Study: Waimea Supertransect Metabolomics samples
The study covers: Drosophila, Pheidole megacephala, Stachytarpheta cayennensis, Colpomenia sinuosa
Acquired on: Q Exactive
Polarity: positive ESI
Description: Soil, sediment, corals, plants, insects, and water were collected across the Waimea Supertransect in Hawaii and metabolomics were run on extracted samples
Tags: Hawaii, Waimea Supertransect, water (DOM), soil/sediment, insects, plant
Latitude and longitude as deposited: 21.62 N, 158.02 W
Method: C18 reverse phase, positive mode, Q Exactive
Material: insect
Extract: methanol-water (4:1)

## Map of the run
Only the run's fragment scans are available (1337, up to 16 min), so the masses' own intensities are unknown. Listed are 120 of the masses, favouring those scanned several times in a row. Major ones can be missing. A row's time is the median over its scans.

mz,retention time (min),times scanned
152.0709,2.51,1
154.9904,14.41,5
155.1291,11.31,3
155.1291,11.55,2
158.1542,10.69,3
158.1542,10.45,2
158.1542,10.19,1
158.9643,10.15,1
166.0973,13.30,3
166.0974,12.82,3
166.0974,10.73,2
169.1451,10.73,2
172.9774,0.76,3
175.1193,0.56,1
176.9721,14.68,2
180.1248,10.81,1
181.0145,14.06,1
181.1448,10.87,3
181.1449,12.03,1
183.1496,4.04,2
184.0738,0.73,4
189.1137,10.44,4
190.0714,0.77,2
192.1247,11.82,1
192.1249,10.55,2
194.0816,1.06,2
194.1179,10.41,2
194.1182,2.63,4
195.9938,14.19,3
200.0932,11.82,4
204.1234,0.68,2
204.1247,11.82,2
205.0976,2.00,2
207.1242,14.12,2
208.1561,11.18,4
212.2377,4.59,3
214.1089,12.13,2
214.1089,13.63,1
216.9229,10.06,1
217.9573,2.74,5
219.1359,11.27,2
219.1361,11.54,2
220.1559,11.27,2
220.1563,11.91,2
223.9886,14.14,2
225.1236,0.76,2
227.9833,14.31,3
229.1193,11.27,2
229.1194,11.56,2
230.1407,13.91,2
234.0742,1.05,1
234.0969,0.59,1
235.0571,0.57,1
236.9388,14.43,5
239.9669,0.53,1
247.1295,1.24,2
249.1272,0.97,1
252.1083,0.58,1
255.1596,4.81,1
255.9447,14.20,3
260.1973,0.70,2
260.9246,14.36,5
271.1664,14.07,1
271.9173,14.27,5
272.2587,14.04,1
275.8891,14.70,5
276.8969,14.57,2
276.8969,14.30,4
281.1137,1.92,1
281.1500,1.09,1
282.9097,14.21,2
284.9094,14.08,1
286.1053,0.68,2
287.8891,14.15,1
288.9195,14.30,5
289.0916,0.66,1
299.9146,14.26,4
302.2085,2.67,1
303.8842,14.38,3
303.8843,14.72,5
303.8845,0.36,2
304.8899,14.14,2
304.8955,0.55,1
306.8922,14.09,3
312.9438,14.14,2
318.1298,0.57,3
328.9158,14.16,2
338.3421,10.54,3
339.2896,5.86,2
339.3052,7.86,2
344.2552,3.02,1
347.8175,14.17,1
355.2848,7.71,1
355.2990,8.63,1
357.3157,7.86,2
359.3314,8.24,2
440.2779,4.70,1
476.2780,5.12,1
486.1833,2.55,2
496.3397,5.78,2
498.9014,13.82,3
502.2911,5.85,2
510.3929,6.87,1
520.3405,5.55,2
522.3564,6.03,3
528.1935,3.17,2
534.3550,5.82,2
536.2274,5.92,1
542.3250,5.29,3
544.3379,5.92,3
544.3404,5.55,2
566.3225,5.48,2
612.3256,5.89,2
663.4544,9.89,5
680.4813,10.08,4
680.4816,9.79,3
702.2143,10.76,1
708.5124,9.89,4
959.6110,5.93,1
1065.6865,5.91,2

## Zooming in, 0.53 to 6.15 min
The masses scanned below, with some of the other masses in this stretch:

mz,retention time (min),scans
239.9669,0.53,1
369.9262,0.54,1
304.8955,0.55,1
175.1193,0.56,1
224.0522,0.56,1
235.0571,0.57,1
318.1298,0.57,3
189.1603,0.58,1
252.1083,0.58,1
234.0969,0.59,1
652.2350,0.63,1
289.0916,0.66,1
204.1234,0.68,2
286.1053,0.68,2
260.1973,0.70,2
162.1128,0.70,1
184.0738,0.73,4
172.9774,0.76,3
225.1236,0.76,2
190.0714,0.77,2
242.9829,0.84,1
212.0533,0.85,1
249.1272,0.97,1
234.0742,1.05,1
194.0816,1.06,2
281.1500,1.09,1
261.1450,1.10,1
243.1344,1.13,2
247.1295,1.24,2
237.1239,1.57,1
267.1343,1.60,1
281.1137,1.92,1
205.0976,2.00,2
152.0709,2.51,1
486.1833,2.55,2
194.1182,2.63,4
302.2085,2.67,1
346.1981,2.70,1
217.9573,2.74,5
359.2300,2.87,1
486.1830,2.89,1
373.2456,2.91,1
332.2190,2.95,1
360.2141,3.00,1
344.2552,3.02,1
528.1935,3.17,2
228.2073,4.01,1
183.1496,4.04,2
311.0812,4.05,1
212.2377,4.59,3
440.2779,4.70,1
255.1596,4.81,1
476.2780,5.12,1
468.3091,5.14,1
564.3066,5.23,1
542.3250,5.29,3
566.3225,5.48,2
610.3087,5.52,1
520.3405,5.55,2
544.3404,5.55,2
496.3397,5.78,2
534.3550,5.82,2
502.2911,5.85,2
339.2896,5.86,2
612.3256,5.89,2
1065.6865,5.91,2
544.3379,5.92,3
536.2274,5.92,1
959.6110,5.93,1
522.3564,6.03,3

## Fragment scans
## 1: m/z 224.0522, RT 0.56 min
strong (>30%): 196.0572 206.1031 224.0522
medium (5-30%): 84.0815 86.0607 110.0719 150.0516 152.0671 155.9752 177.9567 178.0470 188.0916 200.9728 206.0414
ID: Neutral losses: H2O to 206.0414, CO to 196.0572, CH2O2 to 178.0470, C2H2O3 to 150.0516. Low-mass fragments fit 86.0607 C4H8NO+, 84.0815 C5H10N+.

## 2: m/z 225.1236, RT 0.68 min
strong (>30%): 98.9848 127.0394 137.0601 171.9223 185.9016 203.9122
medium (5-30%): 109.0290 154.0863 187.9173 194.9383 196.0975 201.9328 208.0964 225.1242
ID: Tentative composition C11H17N2O3+. Much of the strong signal is not assigned to this ion.

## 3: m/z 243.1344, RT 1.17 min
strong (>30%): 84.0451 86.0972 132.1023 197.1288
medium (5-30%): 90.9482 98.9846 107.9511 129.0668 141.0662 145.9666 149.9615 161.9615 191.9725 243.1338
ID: Composition C11H19N2O4+; not identified further. Estimated probability 1.00. Likely class: Carboxylic acids and derivatives.
Chance of each structure for C11H18N2O4 [M+H]+:
- Pyroglutamylleucine, CC(C)CC(NC(=O)C1CCC(=O)N1)C(=O)O (0.22)
- CC(C)CC1NC(=O)C(CCC(=O)O)NC1=O (0.06)
- PyroglutamylIsoleucine, CCC(C)C(NC(=O)C1CCC(=O)N1)C(=O)O (0.03)
- something else (0.69)
Fragment ions:
- 243.1338 C11H19N2O4+ precursor
- 197.1288 C10H17N2O2+ (CH2O2 lost)
- 141.0662 C6H9N2O2+
- 132.1023 C6H14NO2+
- 129.0668 C5H9N2O2+
- 86.0972 C5H12N+
- 84.0451 C4H6NO+

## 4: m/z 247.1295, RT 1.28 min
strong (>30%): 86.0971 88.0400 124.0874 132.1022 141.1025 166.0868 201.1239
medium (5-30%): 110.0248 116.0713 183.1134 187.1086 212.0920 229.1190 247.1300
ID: Level 3: C10H18N2O5 | [M+H]+ | aspartylleucine or isomer | CC(C)CC(NC(=O)C(N)CC(=O)O)C(=O)O. Belongs to Organic acids and derivatives / Carboxylic acids and derivatives.
Fragment ions:
- 247.1300 C10H19N2O5+ precursor
- 229.1190 C10H17N2O4+ (H2O lost)
- 212.0920 C10H14NO4+ (H2O + NH3 lost)
- 201.1239 C9H17N2O3+ (CH2O2 lost)
- 187.1086 C8H15N2O3+ (C2H4O2 lost)
- 183.1134 C9H15N2O2+ (CH2O2 + H2O lost)
- 166.0868 C9H12NO2+
- 141.1025 C7H13N2O+
- 132.1022 C6H14NO2+
- 116.0713 C5H10NO2+
- 110.0248 C5H4NO2+
- 88.0400 C3H6NO2+
- 86.0971 C5H12N+

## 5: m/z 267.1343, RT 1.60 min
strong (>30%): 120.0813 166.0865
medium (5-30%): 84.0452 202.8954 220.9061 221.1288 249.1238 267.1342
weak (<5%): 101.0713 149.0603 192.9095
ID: [M+H]+ of C13H18N2O4; probably H-Thr-Phe-OH, CC(O)C(N)C(=O)NC(Cc1ccccc1)C(=O)O or a near isomer. Estimated probability 0.85.
Fragment ions:
- 267.1342 C13H19N2O4+ precursor
- 249.1238 C13H17N2O3+ (H2O lost)
- 221.1288 C12H17N2O2+ (CH2O2 lost)
- 166.0865 C9H12NO2+
- 120.0813 C8H10N+
- 84.0452 C4H6NO+

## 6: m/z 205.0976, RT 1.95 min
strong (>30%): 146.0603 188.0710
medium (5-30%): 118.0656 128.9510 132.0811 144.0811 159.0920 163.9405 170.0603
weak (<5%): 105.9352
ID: Level 2: Tryptophan | C11H12N2O2 | [M+H]+ | NC(Cc1c[nH]c2ccccc12)C(=O)O Could also be O=C(O)CNCc1c[nH]c2ccccc12.
Fragment ions:
- 188.0710 C11H10NO2+ (NH3 lost)
- 170.0603 C11H8NO+ (H2O + NH3 lost)
- 159.0920 C10H11N2+ (CH2O2 lost)
- 146.0603 C9H8NO+ (C2H5NO lost)
- 144.0811 C10H10N+ (CH3NO2 lost)
- 132.0811 C9H10N+ (C2H3NO2 lost)
- 118.0656 C8H8N+ (C3H5NO2 lost)

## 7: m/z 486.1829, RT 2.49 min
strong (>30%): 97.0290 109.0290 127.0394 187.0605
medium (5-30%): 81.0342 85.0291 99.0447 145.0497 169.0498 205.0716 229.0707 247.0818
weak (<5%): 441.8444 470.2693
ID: C18H32NO14+; most likely C18H28O14 as [M+NH4]+. No structure assigned. Estimated probability 0.94.
Chance of each structure for C18H28O14 [M+NH4]+:
- CC(=O)OCC1OC(OC2(COC(C)=O)OC(CO)C(O)C2O)C(O)C(OC(C)=O)C1O (0.06)
- CC(=O)OCC1OC(CO)(OC2OC(CO)C(O)C(OC(C)=O)C2O)C(O)C1OC(C)=O (0.05)
- CC(=O)OCC1OC(OC2(CO)OC(COC(C)=O)C(OC(C)=O)C2O)C(O)C(O)C1O (0.04)
- something else (0.85)
Fragment ions:
- 247.0818 C10H15O7+
- 205.0716 C8H13O6+
- 187.0605 C8H11O5+
- 169.0498 C8H9O4+
- 145.0497 C6H9O4+
- 127.0394 C6H7O3+
- 109.0290 C6H5O2+
- 99.0447 C5H7O2+
- 97.0290 C5H5O2+
- 85.0291 C4H5O2+
- 81.0342 C5H5O+

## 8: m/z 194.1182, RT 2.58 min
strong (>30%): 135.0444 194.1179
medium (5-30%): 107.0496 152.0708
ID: C11H16NO2+; most likely C11H15NO2 as [M+H]+. No structure assigned. Estimated probability 0.94.
Chance of each structure:
- isoproterenol, CC(C)NCC(O)c1ccc(O)c(O)c1 as [M+H-H2O]+ (0.11)
- N-propan-2-yl-5-[(E)-prop-1-enyl]furan-2-carboxamide, CC=Cc1ccc(C(=O)NC(C)C)o1 as [M+H]+ (0.03)
- something else (0.86)
Fragment ions:
- 194.1179 C11H16NO2+ precursor
- 152.0708 C8H10NO2+ (C3H6 lost)
- 135.0444 C8H7O2+ (C3H9N lost)
- 107.0496 C7H7O+ (C4H9NO lost)

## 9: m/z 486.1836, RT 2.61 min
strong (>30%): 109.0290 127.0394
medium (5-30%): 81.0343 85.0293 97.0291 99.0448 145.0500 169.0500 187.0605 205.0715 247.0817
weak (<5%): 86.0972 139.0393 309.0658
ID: C18H32NO14+; most likely C18H28O14 as [M+NH4]+. No structure assigned. Estimated probability 0.95.
Chance of each structure for C18H28O14 [M+NH4]+:
- CC(=O)OCC1OC(OC2(COC(C)=O)OC(CO)C(O)C2O)C(O)C(OC(C)=O)C1O (0.06)
- CC(=O)OCC1OC(CO)(OC2OC(CO)C(O)C(OC(C)=O)C2O)C(O)C1OC(C)=O (0.05)
- CC(=O)OCC1OC(OC2(CO)OC(COC(C)=O)C(OC(C)=O)C2O)C(O)C(O)C1O (0.04)
- something else (0.85)
Fragment ions:
- 247.0817 C10H15O7+
- 205.0715 C8H13O6+
- 187.0605 C8H11O5+
- 169.0500 C8H9O4+
- 145.0500 C6H9O4+
- 139.0393 C7H7O3+
- 127.0394 C6H7O3+
- 109.0290 C6H5O2+
- 99.0448 C5H7O2+
- 97.0291 C5H5O2+
- 85.0293 C4H5O2+
- 81.0343 C5H5O+

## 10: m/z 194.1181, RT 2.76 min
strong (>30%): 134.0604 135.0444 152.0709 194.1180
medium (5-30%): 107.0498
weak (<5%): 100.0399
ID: C11H16NO2+; most likely C11H15NO2 as [M+H]+. No structure assigned. Estimated probability 0.99.
Fragment ions:
- 194.1180 C11H16NO2+ precursor
- 152.0709 C8H10NO2+ (C3H6 lost)
- 135.0444 C8H7O2+ (C3H9N lost)
- 134.0604 C8H8NO+ (C3H8O lost)
- 107.0498 C7H7O+ (C4H9NO lost)

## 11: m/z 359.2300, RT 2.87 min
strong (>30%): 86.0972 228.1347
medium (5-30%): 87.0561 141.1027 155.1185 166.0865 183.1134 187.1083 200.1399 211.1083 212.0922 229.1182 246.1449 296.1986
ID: Tentatively Leu-Asn-Ile, CCC(C)C(NC(=O)C(CC(N)=O)NC(=O)C(N)CC(C)C)C(=O)O or a related isomer (C16H30N4O5, [M+H]+). Estimated probability 0.52.
Chance of each structure for C16H30N4O5 [M+H]+:
- Leu-Asn-Ile, CCC(C)C(NC(=O)C(CC(N)=O)NC(=O)C(N)CC(C)C)C(=O)O (0.17)
- Ile-Asn-Ile, CCC(C)C(N)C(=O)NC(CC(N)=O)C(=O)NC(C(=O)O)C(C)CC (0.12)
- Ile-Asn-Leu, CCC(C)C(N)C(=O)NC(CC(N)=O)C(=O)NC(CC(C)C)C(=O)O (0.07)
- Leu-Asn-Leu, CC(C)CC(N)C(=O)NC(CC(N)=O)C(=O)NC(CC(C)C)C(=O)O (0.06)
- something else (0.58)
Fragment ions:
- 296.1986 C15H26N3O3+ (CH5NO2 lost)
- 228.1347 C10H18N3O3+
- 212.0922 C10H14NO4+
- 211.1083 C10H15N2O3+
- 200.1399 C9H18N3O2+
- 187.1083 C8H15N2O3+
- 183.1134 C9H15N2O2+
- 166.0865 C9H12NO2+
- 155.1185 C8H15N2O+
- 141.1027 C7H13N2O+
- 87.0561 C3H7N2O+
- 86.0972 C5H12N+

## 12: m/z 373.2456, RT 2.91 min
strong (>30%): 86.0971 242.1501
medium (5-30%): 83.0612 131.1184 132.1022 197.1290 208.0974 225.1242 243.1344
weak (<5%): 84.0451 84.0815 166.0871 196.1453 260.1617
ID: Tentatively Gln-Leu-Ile, CCC(C)C(NC(=O)C(CC(C)C)NC(=O)C(N)CCC(N)=O)C(=O)O or a related isomer (C17H32N4O5, [M+H]+). Estimated probability 0.51.
Fragment ions:
- 260.1617 C11H22N3O4+
- 243.1344 C11H19N2O4+
- 225.1242 C11H17N2O3+
- 197.1290 C10H17N2O2+
- 132.1022 C6H14NO2+
- 131.1184 C6H15N2O+
- 86.0971 C5H12N+
- 84.0451 C4H6NO+
- 83.0612 C4H7N2+

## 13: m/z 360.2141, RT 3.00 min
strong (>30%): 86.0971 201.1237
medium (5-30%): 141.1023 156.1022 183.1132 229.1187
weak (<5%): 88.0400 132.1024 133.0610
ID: C16H30N3O6+; most likely C16H29N3O6 as [M+H]+. No structure assigned. Estimated probability 1.00. Likely class: Polypeptides.
Chance of each structure for C16H29N3O6 [M+H]+:
- Asp-Ile-Ile, CCC(C)C(NC(=O)C(NC(=O)C(N)CC(=O)O)C(C)CC)C(=O)O (0.11)
- Asp-Leu-Ile, CCC(C)C(NC(=O)C(CC(C)C)NC(=O)C(N)CC(=O)O)C(=O)O (0.08)
- Asp-Leu-Leu, CC(C)CC(NC(=O)C(CC(C)C)NC(=O)C(N)CC(=O)O)C(=O)O (0.07)
- Asp-Ile-Leu, CCC(C)C(NC(=O)C(N)CC(=O)O)C(=O)NC(CC(C)C)C(=O)O (0.07)
- something else (0.67)
Fragment ions:
- 229.1187 C10H17N2O4+
- 201.1237 C9H17N2O3+
- 183.1132 C9H15N2O2+
- 156.1022 C8H14NO2+
- 141.1023 C7H13N2O+
- 132.1024 C6H14NO2+
- 88.0400 C3H6NO2+
- 86.0971 C5H12N+

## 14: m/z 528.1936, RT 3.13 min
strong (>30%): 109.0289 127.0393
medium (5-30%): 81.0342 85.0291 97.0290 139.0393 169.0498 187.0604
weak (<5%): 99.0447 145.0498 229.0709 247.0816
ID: C20H34NO15+; most likely C20H30O15 as [M+NH4]+. No structure assigned. Estimated probability 0.99. Likely class: Carboxylic acids and derivatives.
Fragment ions:
- 187.0604 C8H11O5+
- 169.0498 C8H9O4+
- 139.0393 C7H7O3+
- 127.0393 C6H7O3+
- 109.0289 C6H5O2+
- 97.0290 C5H5O2+
- 85.0291 C4H5O2+
- 81.0342 C5H5O+

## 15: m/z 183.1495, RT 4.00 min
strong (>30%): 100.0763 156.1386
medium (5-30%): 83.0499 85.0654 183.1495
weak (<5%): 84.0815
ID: C10H19N2O+; most likely C10H18N2O as [M+H]+. No structure assigned. Estimated probability 0.98.
Fragment ions:
- 183.1495 C10H19N2O+ precursor
- 156.1386 C9H18NO+ (HCN lost)
- 100.0763 C5H10NO+ (C5H9N lost)
- 85.0654 C5H9O+ (C5H10N2 lost)
- 83.0499 C5H7O+

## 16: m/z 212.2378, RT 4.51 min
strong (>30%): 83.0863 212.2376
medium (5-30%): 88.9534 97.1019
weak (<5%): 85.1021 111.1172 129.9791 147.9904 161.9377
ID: Composition C14H30N+; not identified further. Estimated probability 1.00.
Fragment ions:
- 212.2376 C14H30N+ precursor
- 111.1172 C8H15+
- 97.1019 C7H13+
- 85.1021 C6H13+
- 83.0863 C6H11+

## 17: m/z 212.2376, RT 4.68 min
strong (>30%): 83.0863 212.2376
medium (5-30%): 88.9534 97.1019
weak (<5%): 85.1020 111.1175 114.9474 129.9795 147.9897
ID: Composition C14H30N+; not identified further. Estimated probability 1.00.
Fragment ions:
- 212.2376 C14H30N+ precursor
- 111.1175 C8H15+
- 97.1019 C7H13+
- 85.1020 C6H13+
- 83.0863 C6H11+

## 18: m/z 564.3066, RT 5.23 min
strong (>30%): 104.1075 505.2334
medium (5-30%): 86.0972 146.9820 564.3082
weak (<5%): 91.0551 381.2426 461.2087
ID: Tentatively the lipid LPC 20:5 (C28H48NO7P, [M+Na]+). Estimated probability 0.50.
Fragment ions:
- 564.3082 C28H48NNaO7P+ precursor
- 505.2334 C25H39NaO7P+ (C3H9N lost)
- 146.9820 C2H5NaO4P+
- 104.1075 C5H14NO+
- 86.0972 C5H12N+

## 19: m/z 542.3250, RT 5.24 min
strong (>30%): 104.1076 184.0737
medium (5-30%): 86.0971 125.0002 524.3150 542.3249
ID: Comes out with scan 18, and together they fit one molecule, C28H48NO7P, as [M+Na]+ there and [M+H]+ here. [M+H]+ of LPC 20:5, C28H48NO7P (rule-based lipid annotation).
Fragment ions:
- 542.3249 C28H49NO7P+ precursor
- 524.3150 C28H47NO6P+ (H2O lost)
- 184.0737 C5H15NO4P+
- 125.0002 C2H6O4P+
- 104.1076 C5H14NO+
- 86.0971 C5H12N+

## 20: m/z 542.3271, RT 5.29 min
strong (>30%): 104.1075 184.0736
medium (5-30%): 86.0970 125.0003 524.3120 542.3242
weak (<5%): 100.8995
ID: Elutes with scan 18, and the two masses fit one molecule, C28H48NO7P, as [M+Na]+ there and [M+H]+ here. Level 3: LPC 20:5 | C28H48NO7P | [M+H]+. The chain is known only by its carbons and double bonds.
Fragment ions:
- 542.3242 C28H49NO7P+ precursor
- 184.0736 C5H15NO4P+
- 125.0003 C2H6O4P+
- 104.1075 C5H14NO+
- 86.0970 C5H12N+

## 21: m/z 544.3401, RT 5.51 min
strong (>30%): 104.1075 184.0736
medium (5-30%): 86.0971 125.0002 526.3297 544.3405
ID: Level 3: LPC 20:4 | C28H50NO7P | [M+H]+. The chain is known only by its carbons and double bonds.
Fragment ions:
- 544.3405 C28H51NO7P+ precursor
- 184.0736 C5H15NO4P+
- 125.0002 C2H6O4P+
- 104.1075 C5H14NO+
- 86.0971 C5H12N+

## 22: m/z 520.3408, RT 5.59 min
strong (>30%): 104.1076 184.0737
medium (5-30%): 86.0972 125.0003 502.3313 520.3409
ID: Fragments are those of a lysophosphatidylcholine. Mass fits LPC 18:2, C26H50NO7P, as [M+H]+.
Fragment ions:
- 520.3409 C26H51NO7P+ precursor
- 502.3313 C26H49NO6P+ (H2O lost)
- 184.0737 C5H15NO4P+
- 125.0003 C2H6O4P+
- 104.1076 C5H14NO+
- 86.0972 C5H12N+

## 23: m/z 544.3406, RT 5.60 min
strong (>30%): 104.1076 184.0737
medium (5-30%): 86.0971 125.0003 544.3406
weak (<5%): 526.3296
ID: [M+H]+ of LPC 20:4, C28H50NO7P (rule-based lipid annotation). Double-bond position and branching are not determined.
Fragment ions:
- 544.3406 C28H51NO7P+ precursor
- 184.0737 C5H15NO4P+
- 125.0003 C2H6O4P+
- 104.1076 C5H14NO+
- 86.0971 C5H12N+

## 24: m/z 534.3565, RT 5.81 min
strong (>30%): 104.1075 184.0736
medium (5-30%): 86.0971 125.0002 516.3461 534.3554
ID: lysophosphatidylcholine; LPC 19:2; C27H52NO7P; [M+H]+.
Fragment ions:
- 534.3554 C27H53NO7P+ precursor
- 516.3461 C27H51NO6P+ (H2O lost)
- 184.0736 C5H15NO4P+
- 125.0002 C2H6O4P+
- 104.1075 C5H14NO+
- 86.0971 C5H12N+

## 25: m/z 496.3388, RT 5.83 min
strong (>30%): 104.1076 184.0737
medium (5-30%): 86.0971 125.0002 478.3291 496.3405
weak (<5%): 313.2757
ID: Lipid: LPC 16:0 (C24H50NO7P, [M+H]+).
Fragment ions:
- 496.3405 C24H51NO7P+ precursor
- 184.0737 C5H15NO4P+
- 125.0002 C2H6O4P+
- 104.1076 C5H14NO+
- 86.0971 C5H12N+

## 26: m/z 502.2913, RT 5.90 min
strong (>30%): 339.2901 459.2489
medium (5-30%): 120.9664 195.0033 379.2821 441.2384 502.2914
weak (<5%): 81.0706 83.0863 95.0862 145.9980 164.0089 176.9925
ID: [M+Na]+ of LPE 18:1, C23H46NO7P; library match, given at the level the spectrum supports. The chain is known only by its carbons and double bonds. (lysophosphatidylethanolamine).
Fragment ions:
- 502.2914 C23H46NNaO7P+ precursor
- 459.2489 C21H41NaO7P+ (C2H5N lost)
- 441.2384 C21H39NaO6P+ (C2H7NO lost)
- 339.2901 C21H39O3+
- 195.0033 C3H9NaO6P+
- 176.9925 C3H7NaO5P+
- 164.0089 C2H8NNaO4P+
- 145.9980 C2H6NNaO3P+

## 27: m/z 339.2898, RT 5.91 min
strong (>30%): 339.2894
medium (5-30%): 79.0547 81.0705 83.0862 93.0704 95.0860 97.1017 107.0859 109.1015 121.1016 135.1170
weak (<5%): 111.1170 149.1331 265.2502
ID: Composition C21H39O3+; not identified further. Estimated probability 1.00.
Fragment ions:
- 339.2894 C21H39O3+ precursor
- 149.1331 C11H17+
- 135.1170 C10H15+
- 121.1016 C9H13+
- 111.1170 C8H15+
- 109.1015 C8H13+
- 107.0859 C8H11+
- 97.1017 C7H13+
- 95.0860 C7H11+
- 93.0704 C7H9+
- 83.0862 C6H11+
- 81.0705 C6H9+
- 79.0547 C6H7+

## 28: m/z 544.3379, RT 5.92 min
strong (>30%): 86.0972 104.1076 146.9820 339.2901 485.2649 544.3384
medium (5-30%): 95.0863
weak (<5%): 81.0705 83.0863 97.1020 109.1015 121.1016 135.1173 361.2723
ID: LPC 18:1, C26H52NO7P, [M+Na]+ (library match).
Fragment ions:
- 544.3384 C26H52NNaO7P+ precursor
- 485.2649 C23H43NaO7P+ (C3H9N lost)
- 339.2901 C21H39O3+
- 146.9820 C2H5NaO4P+
- 135.1173 C10H15+
- 109.1015 C8H13+
- 104.1076 C5H14NO+
- 97.1020 C7H13+
- 95.0863 C7H11+
- 86.0972 C5H12N+
- 83.0863 C6H11+
- 81.0705 C6H9+

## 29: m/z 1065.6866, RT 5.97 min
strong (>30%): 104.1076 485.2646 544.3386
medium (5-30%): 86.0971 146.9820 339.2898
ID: Comes out with scan 28, and together they fit one molecule, C26H52NO7P, as [M+Na]+ there and [2M+Na]+ here. So this ion is probably C52H104N2NaO14P2+.
Fragment ions:
- 146.9820 C2H5NaO4P+
- 104.1076 C5H14NO+
- 86.0971 C5H12N+

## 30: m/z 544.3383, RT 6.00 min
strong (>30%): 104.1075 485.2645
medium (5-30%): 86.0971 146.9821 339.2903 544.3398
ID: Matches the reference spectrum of LPC 18:1: C26H52NO7P, ion [M+Na]+.
Fragment ions:
- 544.3398 C26H52NNaO7P+ precursor
- 485.2645 C23H43NaO7P+ (C3H9N lost)
- 339.2903 C21H39O3+
- 146.9821 C2H5NaO4P+
- 104.1075 C5H14NO+
- 86.0971 C5H12N+

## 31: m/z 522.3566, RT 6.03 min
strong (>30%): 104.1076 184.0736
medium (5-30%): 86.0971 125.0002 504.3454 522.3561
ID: [M+H]+ of LPC 18:1, C26H52NO7P (rule-based lipid annotation). Double-bond position and branching are not determined.
Fragment ions:
- 522.3561 C26H53NO7P+ precursor
- 504.3454 C26H51NO6P+ (H2O lost)
- 184.0736 C5H15NO4P+
- 125.0002 C2H6O4P+
- 104.1076 C5H14NO+
- 86.0971 C5H12N+

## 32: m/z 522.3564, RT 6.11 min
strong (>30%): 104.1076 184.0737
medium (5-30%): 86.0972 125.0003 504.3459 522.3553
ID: [M+H]+ of LPC 18:1, C26H52NO7P (rule-based lipid annotation).
Fragment ions:
- 522.3553 C26H53NO7P+ precursor
- 504.3459 C26H51NO6P+ (H2O lost)
- 184.0737 C5H15NO4P+
- 125.0003 C2H6O4P+
- 104.1076 C5H14NO+
- 86.0972 C5H12N+

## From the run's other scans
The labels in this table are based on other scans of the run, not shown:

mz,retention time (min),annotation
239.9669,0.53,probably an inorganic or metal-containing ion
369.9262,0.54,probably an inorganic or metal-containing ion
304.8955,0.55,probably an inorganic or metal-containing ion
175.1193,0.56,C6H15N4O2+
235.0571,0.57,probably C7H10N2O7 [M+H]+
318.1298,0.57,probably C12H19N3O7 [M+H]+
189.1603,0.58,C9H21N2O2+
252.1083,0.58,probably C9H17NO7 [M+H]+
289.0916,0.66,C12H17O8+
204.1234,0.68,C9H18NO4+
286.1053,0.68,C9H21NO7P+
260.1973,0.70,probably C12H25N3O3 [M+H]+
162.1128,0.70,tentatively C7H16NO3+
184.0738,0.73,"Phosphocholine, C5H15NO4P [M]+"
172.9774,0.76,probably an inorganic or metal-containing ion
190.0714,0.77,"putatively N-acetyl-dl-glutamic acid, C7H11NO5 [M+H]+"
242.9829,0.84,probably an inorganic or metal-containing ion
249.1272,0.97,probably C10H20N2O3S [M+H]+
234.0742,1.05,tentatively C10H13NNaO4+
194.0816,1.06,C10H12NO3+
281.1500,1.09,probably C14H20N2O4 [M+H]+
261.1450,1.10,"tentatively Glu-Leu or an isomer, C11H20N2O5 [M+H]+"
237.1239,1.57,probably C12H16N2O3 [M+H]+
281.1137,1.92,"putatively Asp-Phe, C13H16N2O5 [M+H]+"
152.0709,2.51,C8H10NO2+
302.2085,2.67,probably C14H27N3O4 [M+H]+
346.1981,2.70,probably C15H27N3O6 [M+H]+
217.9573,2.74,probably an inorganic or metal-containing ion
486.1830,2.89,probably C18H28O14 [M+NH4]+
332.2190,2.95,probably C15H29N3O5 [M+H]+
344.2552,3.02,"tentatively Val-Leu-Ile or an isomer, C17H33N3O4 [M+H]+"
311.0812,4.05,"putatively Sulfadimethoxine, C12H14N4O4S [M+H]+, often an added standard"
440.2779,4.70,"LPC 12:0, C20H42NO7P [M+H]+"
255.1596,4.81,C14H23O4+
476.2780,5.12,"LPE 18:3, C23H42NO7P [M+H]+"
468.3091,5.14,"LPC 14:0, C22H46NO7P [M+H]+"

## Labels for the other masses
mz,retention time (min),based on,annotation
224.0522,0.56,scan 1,unlabelled
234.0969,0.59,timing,probably [M+H-H2O]+ of the molecule that gives 252.1083 (C9H17NO7)
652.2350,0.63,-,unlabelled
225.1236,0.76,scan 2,tentatively C11H17N2O3+ (the spectrum may be mixed)
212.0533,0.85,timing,probably [M+Na]+ of the molecule that gives 190.0714 (putatively N-acetyl-dl-glutamic acid)
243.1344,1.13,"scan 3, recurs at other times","C11H19N2O4+ (perhaps background, or a peak's tail)"
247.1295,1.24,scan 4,"tentatively aspartylleucine or an isomer, C10H18N2O5 [M+H]+"
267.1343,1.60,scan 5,"likely H-Thr-Phe-OH or an isomer, C13H18N2O4 [M+H]+"
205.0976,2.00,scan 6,"putatively Tryptophan or an isomer, C11H12N2O2 [M+H]+"
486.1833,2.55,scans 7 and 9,probably C18H28O14 [M+NH4]+
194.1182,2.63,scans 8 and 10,probably C11H15NO2 [M+H]+
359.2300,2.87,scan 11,"tentatively Leu-Asn-Ile or an isomer, C16H30N4O5 [M+H]+"
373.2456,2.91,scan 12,"tentatively Gln-Leu-Ile or an isomer, C17H32N4O5 [M+H]+"
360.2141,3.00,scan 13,probably C16H29N3O6 [M+H]+
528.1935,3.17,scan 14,probably C20H30O15 [M+NH4]+
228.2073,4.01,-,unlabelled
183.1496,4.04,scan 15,probably C10H18N2O [M+H]+
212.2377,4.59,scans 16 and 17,C14H30N+
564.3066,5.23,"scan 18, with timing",probably [M+Na]+ of the molecule that gives 542.3250 (LPC 20:5)
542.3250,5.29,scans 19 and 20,"LPC 20:5, C28H48NO7P [M+H]+"
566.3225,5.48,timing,probably [M+Na]+ of the molecule that gives 544.3404 (LPC 20:4)
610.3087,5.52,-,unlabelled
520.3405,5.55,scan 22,"LPC 18:2, C26H50NO7P [M+H]+"
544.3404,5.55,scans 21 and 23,"LPC 20:4, C28H50NO7P [M+H]+"
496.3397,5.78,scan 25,"LPC 16:0, C24H50NO7P [M+H]+"
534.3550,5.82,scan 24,"LPC 19:2, C27H52NO7P [M+H]+"
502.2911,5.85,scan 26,"putatively LPE 18:1, C23H46NO7P [M+Na]+"
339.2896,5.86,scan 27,C21H39O3+
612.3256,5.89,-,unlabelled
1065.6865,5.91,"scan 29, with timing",probably [2M+Na]+ of the molecule that gives 544.3379 (putatively LPC 18:1)
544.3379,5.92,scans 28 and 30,"putatively LPC 18:1, C26H52NO7P [M+Na]+"
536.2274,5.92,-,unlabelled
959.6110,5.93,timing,probably [2M+H]+ of the molecule that gives 502.2911 (putatively LPE 18:1)
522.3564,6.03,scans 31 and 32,"LPC 18:1, C26H52NO7P [M+H]+"

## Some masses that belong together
- At 0.58 min, 2 masses probably come from one molecule, C9H17NO7: 252.1083 [M+H]+ and 234.0969 [M+H-H2O]+.
- At 0.77 min, 2 masses probably come from one molecule, putatively N-acetyl-dl-glutamic acid (C7H11NO5): 190.0714 [M+H]+ and 212.0533 [M+Na]+.
- At 5.29 min, 2 masses probably come from one molecule, LPC 20:5 (C28H48NO7P): 542.3250 [M+H]+ and 564.3066 [M+Na]+.
- At 5.55 min, 2 masses probably come from one molecule, LPC 20:4 (C28H50NO7P): 544.3404 [M+H]+ and 566.3225 [M+Na]+.
- At 5.85 min, 2 masses probably come from one molecule, putatively LPE 18:1 (C23H46NO7P): 502.2911 [M+Na]+ and 959.6110 [2M+H]+.
- At 5.92 min, 2 masses probably come from one molecule, putatively LPC 18:1 (C26H52NO7P): 544.3379 [M+Na]+ and 1065.6865 [2M+Na]+.